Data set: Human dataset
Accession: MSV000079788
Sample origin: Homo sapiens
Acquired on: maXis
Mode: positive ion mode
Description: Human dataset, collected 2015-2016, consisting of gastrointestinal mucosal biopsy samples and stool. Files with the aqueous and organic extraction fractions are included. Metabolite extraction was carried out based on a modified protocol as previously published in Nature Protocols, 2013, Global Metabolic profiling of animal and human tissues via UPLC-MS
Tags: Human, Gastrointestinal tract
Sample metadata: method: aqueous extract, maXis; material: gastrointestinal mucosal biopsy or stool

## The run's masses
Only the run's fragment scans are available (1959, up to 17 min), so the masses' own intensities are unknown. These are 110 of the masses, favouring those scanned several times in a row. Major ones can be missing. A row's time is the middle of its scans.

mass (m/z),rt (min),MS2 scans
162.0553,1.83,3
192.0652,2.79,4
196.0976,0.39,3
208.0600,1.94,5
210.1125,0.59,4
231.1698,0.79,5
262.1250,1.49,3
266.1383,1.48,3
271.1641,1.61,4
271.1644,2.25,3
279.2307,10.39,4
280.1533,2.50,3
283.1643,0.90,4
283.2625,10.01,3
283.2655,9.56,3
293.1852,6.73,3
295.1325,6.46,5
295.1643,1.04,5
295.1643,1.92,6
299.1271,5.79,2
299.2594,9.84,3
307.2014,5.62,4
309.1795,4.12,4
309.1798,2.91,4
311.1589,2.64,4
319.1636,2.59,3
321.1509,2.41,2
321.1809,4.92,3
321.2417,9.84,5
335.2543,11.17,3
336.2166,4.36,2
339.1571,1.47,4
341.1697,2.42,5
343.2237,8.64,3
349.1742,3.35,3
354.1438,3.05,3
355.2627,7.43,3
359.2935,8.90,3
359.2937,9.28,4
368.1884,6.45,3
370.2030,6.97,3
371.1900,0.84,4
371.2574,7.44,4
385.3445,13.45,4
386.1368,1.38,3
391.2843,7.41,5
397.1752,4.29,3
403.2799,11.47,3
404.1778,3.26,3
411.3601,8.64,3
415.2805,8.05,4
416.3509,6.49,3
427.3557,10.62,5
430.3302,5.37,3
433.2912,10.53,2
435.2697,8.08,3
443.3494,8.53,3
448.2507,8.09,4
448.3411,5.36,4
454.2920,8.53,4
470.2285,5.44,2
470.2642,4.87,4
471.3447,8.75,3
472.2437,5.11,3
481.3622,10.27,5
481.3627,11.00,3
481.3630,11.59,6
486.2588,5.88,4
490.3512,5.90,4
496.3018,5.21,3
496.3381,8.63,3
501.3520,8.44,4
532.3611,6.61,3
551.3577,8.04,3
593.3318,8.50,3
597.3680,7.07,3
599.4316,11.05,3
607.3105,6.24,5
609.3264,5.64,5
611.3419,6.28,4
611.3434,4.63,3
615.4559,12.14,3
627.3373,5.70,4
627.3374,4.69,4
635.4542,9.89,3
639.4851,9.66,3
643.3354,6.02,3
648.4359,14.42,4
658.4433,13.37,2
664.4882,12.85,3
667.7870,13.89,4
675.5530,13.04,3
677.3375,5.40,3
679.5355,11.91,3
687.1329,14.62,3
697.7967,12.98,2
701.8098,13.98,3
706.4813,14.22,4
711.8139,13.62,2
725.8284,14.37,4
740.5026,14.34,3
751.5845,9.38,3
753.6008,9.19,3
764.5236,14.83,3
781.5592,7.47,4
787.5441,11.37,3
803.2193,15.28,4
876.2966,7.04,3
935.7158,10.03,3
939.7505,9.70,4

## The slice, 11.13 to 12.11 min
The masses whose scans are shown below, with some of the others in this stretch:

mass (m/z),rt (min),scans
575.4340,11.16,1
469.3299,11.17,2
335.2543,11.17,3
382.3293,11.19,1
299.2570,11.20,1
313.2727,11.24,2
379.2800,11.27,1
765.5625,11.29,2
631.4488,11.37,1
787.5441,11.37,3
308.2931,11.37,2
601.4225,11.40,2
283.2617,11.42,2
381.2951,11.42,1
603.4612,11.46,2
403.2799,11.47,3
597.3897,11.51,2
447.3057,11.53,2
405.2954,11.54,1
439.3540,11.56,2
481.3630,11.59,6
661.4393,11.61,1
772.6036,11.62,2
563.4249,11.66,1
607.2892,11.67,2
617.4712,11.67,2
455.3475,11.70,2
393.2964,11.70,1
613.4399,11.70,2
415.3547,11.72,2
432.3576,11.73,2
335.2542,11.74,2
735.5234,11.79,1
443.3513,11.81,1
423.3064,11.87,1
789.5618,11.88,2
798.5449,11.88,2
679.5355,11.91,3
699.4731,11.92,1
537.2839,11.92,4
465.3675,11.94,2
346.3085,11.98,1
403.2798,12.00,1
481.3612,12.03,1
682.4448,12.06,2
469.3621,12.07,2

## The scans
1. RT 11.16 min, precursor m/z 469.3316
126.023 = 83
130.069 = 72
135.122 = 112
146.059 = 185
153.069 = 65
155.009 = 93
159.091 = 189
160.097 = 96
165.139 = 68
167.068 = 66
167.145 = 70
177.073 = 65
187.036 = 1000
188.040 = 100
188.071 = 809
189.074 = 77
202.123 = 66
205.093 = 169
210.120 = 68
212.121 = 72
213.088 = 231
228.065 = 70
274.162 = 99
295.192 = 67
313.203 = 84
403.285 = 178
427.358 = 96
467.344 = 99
Fragments with one fitting formula: 165.139 C10H17N2+, 160.097 C7H14NO3+, 159.091 C10H11N2+. Commonly read as 159.091 (tryptophan immonium), though other structures fit.

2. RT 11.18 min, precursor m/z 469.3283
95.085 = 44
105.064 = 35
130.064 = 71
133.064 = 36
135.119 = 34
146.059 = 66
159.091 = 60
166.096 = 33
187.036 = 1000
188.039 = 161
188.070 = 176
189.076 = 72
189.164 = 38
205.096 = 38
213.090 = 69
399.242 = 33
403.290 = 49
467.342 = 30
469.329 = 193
Fragments with one fitting formula: 159.091 C10H11N2+, 130.064 C9H8N+.

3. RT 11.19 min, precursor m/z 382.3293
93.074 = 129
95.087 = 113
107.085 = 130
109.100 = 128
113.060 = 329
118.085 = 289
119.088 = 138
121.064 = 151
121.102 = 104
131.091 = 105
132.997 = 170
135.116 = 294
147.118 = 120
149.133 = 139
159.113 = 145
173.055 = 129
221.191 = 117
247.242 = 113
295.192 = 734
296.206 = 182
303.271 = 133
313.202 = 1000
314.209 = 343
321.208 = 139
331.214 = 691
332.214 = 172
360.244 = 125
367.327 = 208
Best ion formula, uncertain: C23H44NO3+. Much of the strong signal is not assigned to this ion.

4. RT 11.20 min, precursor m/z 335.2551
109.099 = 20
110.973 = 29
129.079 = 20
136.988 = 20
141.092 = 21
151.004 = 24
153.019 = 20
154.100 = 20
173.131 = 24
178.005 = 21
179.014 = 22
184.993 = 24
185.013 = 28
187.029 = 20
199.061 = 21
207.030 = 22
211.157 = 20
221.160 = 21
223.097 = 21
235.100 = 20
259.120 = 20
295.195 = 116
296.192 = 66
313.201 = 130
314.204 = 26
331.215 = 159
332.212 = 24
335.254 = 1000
Composition C19H36NaO3+; not identified further. This ion alone may not settle the call.

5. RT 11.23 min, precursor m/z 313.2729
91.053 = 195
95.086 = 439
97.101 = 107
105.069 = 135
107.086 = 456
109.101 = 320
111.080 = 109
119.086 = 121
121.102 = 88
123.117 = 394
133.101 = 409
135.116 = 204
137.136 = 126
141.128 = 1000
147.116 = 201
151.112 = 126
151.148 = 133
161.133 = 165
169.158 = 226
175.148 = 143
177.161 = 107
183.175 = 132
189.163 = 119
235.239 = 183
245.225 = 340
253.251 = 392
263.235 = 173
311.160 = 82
C19H37O3+; most likely C19H36O3 as [M+H]+. No structure assigned.
Annotated peaks: 95.086 = C7H11+ | 97.101 = C7H13+ | 105.069 = C8H9+ | 107.086 = C8H11+ | 109.101 = C8H13+ | 111.080 = C7H11O+ | 119.086 = C9H11+ | 121.102 = C9H13+ | 123.117 = C9H15+ | 133.101 = C10H13+ | 141.128 = C9H17O+ | 147.116 = C11H15+ | 151.112 = C10H15O+ | 151.148 = C11H19+ | 161.133 = C12H17+ | 169.158 = C11H21O+ | 183.175 = C12H23O+ | 245.225 = C18H29+ | 253.251 = C17H33O+ | 263.235 = C18H31O+
Possible structures for C19H36O3 [M+H]+ (probability): Methyl 10-oxooctadecanoate, CCCCCCCCC(=O)CCCCCCCCC(=O)OC 0.10 | none of these 0.90

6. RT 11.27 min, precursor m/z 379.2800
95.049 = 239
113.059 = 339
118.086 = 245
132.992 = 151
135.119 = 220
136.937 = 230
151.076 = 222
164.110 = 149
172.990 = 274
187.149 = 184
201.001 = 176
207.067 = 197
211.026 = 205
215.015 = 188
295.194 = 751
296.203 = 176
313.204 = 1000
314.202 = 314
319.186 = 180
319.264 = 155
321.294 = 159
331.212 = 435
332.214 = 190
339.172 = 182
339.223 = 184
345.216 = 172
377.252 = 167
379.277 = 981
Fragments with one fitting formula: 151.076 C9H11O2+, 118.086 C5H12NO2+, 95.049 C6H7O+.

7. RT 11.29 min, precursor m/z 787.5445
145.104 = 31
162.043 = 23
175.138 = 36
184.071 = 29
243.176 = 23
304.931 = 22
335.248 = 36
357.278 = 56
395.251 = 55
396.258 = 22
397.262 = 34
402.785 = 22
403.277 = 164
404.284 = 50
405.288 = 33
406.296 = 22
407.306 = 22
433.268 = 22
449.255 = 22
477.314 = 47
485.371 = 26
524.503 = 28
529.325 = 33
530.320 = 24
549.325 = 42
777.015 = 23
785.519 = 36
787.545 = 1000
Best ion formula, uncertain: C48H76NaO7+. This ion alone may not settle the call.

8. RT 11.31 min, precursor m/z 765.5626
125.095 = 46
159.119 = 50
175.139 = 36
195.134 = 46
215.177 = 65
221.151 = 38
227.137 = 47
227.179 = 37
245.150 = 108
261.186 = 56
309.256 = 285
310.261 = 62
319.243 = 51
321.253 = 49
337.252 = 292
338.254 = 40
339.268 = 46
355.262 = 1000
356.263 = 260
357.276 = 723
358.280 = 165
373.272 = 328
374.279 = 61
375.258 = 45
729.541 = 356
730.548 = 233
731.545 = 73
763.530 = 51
Best ion formula, uncertain: C48H77O7+.
Annotated peaks: 125.095 = C8H13O+ | 261.186 = C17H25O2+ | 309.256 = C23H33+ | 319.243 = C24H31+ | 337.252 = C24H33O+ | 339.268 = C24H35O+ | 355.262 = C24H35O2+ | 373.272 = C24H37O3+ | 729.541 = C48H73O5+ | 730.548 = C48H74O5+•
Possible structures for C48H76O7 [M+H]+ (probability): CC(CCC(=O)OC1CCC2(C)C(CCC3C2CC(O)C2(C)C(C(C)CCC(=O)O)CCC32)C1)C1CCC2C3CCC4CC(O)CCC4(C)C3CC(=O)C12C 0.24 | none of these 0.76

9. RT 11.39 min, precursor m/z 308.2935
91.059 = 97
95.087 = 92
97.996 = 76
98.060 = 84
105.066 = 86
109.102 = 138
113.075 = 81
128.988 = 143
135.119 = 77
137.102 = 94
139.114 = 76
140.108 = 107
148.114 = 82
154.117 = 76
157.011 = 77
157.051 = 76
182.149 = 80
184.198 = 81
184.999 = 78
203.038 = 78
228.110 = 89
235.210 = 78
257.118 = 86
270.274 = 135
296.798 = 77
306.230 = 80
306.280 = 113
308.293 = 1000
Composition C20H38NO+; not identified further. A better scan would help confirm this.

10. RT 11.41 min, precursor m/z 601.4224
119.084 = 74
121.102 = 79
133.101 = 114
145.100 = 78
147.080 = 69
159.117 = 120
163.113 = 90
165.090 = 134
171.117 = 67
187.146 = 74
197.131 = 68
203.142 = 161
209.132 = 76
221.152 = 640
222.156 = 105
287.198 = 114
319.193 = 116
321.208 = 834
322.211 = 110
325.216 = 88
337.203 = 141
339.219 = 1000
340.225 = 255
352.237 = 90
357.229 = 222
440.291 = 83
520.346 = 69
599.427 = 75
Best ion formula, uncertain: C35H57N2O6+. A better scan would help confirm this.
Annotated peaks: 121.102 = C9H13+ | 133.101 = C10H13+ | 145.100 = C11H13+ | 147.080 = C10H11O+ | 159.117 = C12H15+ | 165.090 = C10H13O2+ | 171.117 = C13H15+ | 203.142 = C14H19O+ | 209.132 = C16H17+ | 319.193 = C22H25NO+• | 321.208 = C22H27NO+• | 325.216 = C22H29O2+ | 337.203 = C22H27NO2+• | 339.219 = C22H29NO2+• | 357.229 = C19H33O6+

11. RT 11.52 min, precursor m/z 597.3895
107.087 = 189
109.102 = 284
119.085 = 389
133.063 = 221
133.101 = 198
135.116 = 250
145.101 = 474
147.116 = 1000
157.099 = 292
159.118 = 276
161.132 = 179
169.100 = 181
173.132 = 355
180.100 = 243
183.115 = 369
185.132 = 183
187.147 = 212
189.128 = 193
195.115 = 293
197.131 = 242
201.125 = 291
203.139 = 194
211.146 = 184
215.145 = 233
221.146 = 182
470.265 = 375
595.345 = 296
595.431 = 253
Fragments with one fitting formula: 173.132 C13H17+, 161.132 C12H17+, 147.116 C11H15+, 145.101 C11H13+, 135.116 C10H15+, 133.101 C10H13+, 119.085 C9H11+, 109.102 C8H13+. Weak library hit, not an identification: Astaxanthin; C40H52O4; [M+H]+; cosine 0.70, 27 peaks.

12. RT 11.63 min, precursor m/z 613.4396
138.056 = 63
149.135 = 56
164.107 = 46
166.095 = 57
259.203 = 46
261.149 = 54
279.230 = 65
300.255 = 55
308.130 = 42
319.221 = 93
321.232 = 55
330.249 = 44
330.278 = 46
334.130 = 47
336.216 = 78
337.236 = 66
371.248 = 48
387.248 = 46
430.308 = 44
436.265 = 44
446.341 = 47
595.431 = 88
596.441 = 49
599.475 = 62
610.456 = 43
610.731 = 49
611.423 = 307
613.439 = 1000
Losses from the precursor: H2O to 595.431. Fragments with one fitting formula: 164.107 C10H14NO+, 138.056 C7H8NO2+. Candidate ion formulas, none certain: C33H61N2O8+, score 0.48.

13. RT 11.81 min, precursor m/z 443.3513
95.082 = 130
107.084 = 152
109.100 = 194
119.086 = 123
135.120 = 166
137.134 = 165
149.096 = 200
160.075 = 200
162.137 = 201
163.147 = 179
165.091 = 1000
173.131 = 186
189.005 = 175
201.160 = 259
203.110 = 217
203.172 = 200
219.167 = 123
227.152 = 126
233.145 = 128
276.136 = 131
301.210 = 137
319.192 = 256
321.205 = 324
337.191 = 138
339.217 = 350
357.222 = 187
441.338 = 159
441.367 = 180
Composition C29H47O3+; not identified further. Much of the strong signal is not assigned to this ion.

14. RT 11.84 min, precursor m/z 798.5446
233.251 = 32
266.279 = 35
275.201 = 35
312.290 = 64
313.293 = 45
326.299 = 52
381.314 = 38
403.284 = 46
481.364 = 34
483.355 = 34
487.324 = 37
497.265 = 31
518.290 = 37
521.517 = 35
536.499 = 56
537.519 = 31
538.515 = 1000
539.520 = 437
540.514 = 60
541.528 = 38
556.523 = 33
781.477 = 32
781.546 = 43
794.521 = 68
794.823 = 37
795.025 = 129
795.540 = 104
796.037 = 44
Best ion formula, uncertain: C40H81NO12P+.

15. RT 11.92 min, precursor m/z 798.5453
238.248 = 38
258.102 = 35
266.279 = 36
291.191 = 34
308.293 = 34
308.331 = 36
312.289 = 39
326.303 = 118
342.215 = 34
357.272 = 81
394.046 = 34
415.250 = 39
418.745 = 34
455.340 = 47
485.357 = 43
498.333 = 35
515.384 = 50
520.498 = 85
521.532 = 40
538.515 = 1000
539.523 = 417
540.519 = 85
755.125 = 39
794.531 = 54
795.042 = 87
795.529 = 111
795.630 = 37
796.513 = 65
Best ion formula, uncertain: C40H81NO12P+. A better scan would help confirm this.

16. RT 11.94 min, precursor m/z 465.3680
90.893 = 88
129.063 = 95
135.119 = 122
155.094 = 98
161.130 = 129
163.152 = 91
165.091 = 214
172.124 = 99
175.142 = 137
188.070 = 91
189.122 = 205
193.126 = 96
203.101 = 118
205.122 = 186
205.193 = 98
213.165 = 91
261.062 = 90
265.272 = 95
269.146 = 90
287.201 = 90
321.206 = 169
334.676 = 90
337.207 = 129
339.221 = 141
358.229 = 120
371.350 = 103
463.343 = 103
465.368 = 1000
Tentatively Betulin, C=C(C)C1CCC2(CO)CCC3(C)C(CCC4C5(C)CCC(O)C(C)(C)C5CCC43C)C12 (C30H50O2, [M+Na]+).

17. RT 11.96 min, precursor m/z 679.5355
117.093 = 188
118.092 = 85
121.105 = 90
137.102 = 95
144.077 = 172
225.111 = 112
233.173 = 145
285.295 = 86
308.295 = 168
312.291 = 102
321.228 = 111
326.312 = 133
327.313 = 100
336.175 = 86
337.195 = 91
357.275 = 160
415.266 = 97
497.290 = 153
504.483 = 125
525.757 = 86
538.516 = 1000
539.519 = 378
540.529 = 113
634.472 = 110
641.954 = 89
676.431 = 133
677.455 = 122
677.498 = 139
Best ion formula, uncertain: C36H76N2O7P+.
Annotated peaks: 225.111 = C12H17O4+ | 308.295 = C20H38NO+ | 357.275 = C19H37N2O4+ | 538.516 = C34H68NO3+

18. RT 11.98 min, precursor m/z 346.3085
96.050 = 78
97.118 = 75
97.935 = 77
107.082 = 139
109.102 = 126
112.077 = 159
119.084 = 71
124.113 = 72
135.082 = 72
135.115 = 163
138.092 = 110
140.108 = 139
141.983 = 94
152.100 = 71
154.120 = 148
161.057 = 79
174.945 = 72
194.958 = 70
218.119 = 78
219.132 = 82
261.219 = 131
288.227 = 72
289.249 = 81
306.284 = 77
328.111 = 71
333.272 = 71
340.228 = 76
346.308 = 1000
Best ion formula, uncertain: C23H40NO+. A better scan would help confirm this.

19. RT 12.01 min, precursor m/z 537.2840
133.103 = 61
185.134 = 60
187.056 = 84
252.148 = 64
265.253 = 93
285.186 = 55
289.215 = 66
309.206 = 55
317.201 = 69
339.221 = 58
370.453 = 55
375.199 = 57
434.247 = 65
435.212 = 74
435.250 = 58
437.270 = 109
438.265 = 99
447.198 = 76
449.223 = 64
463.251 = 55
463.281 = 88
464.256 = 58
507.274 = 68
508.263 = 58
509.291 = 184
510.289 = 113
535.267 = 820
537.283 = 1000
Best ion formula, uncertain: C33H37N4O3+.

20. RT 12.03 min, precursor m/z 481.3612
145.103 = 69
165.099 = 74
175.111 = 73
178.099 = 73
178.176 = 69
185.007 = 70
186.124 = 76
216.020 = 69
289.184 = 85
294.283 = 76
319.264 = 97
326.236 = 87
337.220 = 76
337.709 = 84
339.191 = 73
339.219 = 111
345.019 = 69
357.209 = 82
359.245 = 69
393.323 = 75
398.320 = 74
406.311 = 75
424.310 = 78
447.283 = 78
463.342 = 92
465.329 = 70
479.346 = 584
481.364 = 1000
Candidate ion formulas, none certain: C27H49N2O5+, score 0.14.

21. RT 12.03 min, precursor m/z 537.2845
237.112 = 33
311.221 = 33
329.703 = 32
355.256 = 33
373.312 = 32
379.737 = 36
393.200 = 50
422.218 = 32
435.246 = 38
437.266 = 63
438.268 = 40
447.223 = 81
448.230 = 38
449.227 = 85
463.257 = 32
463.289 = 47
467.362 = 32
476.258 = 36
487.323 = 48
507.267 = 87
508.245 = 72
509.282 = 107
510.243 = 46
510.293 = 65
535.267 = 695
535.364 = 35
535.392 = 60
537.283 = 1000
Best ion formula, uncertain: C33H37N4O3+.

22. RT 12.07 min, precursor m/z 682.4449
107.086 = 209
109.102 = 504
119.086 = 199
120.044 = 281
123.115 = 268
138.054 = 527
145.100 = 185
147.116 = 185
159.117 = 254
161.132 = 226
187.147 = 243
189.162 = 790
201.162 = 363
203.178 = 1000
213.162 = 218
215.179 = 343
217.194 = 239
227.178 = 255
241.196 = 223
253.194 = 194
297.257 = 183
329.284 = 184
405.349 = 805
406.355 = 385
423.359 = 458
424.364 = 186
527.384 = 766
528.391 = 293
Fragments with one fitting formula: 161.132 C12H17+, 159.117 C12H15+, 147.116 C11H15+, 145.100 C11H13+, 119.086 C9H11+.

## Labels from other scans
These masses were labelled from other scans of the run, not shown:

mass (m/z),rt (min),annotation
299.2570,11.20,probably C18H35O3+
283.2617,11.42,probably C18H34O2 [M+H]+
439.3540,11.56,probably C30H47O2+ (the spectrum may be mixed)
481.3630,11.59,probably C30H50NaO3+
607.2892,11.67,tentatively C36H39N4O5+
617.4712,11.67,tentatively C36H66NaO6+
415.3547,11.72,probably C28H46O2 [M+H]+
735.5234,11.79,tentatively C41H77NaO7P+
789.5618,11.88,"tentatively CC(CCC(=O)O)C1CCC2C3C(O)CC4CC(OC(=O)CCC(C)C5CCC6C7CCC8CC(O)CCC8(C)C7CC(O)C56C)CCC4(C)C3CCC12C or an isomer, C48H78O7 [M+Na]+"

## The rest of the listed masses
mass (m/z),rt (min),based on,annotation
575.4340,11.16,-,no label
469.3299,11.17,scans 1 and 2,no label
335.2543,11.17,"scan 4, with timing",probably [M+Na]+ of the molecule that gives 313.2727 (C19H36O3)
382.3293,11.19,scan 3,tentatively C23H44NO3+ (the spectrum may be mixed)
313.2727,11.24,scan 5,probably C19H36O3 [M+H]+
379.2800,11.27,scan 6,no label
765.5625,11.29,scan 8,tentatively C48H77O7+
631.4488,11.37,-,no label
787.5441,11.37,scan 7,tentatively C48H76NaO7+
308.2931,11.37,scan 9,probably C20H38NO+
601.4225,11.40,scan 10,tentatively C35H57N2O6+
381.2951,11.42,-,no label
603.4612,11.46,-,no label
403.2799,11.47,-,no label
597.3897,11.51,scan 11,no label
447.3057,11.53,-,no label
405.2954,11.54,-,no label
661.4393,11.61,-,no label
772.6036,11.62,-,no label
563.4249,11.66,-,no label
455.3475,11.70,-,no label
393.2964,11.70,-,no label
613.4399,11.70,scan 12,no label
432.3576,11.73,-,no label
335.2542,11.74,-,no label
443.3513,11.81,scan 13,probably C29H47O3+ (the spectrum may be mixed)
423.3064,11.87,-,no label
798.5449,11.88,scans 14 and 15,tentatively C40H81NO12P+
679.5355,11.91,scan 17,tentatively C36H76N2O7P+
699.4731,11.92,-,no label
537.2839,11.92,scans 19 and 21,tentatively C33H37N4O3+
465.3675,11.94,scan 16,"tentatively Betulin, C30H50O2 [M+Na]+"
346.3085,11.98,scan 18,tentatively C23H40NO+
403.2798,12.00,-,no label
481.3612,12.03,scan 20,no label
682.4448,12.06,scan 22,no label
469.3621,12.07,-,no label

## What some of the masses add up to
- At 11.24 min, 2 masses probably come from one molecule, C19H36O3: 313.2727 [M+H]+ and 335.2543 [M+Na]+.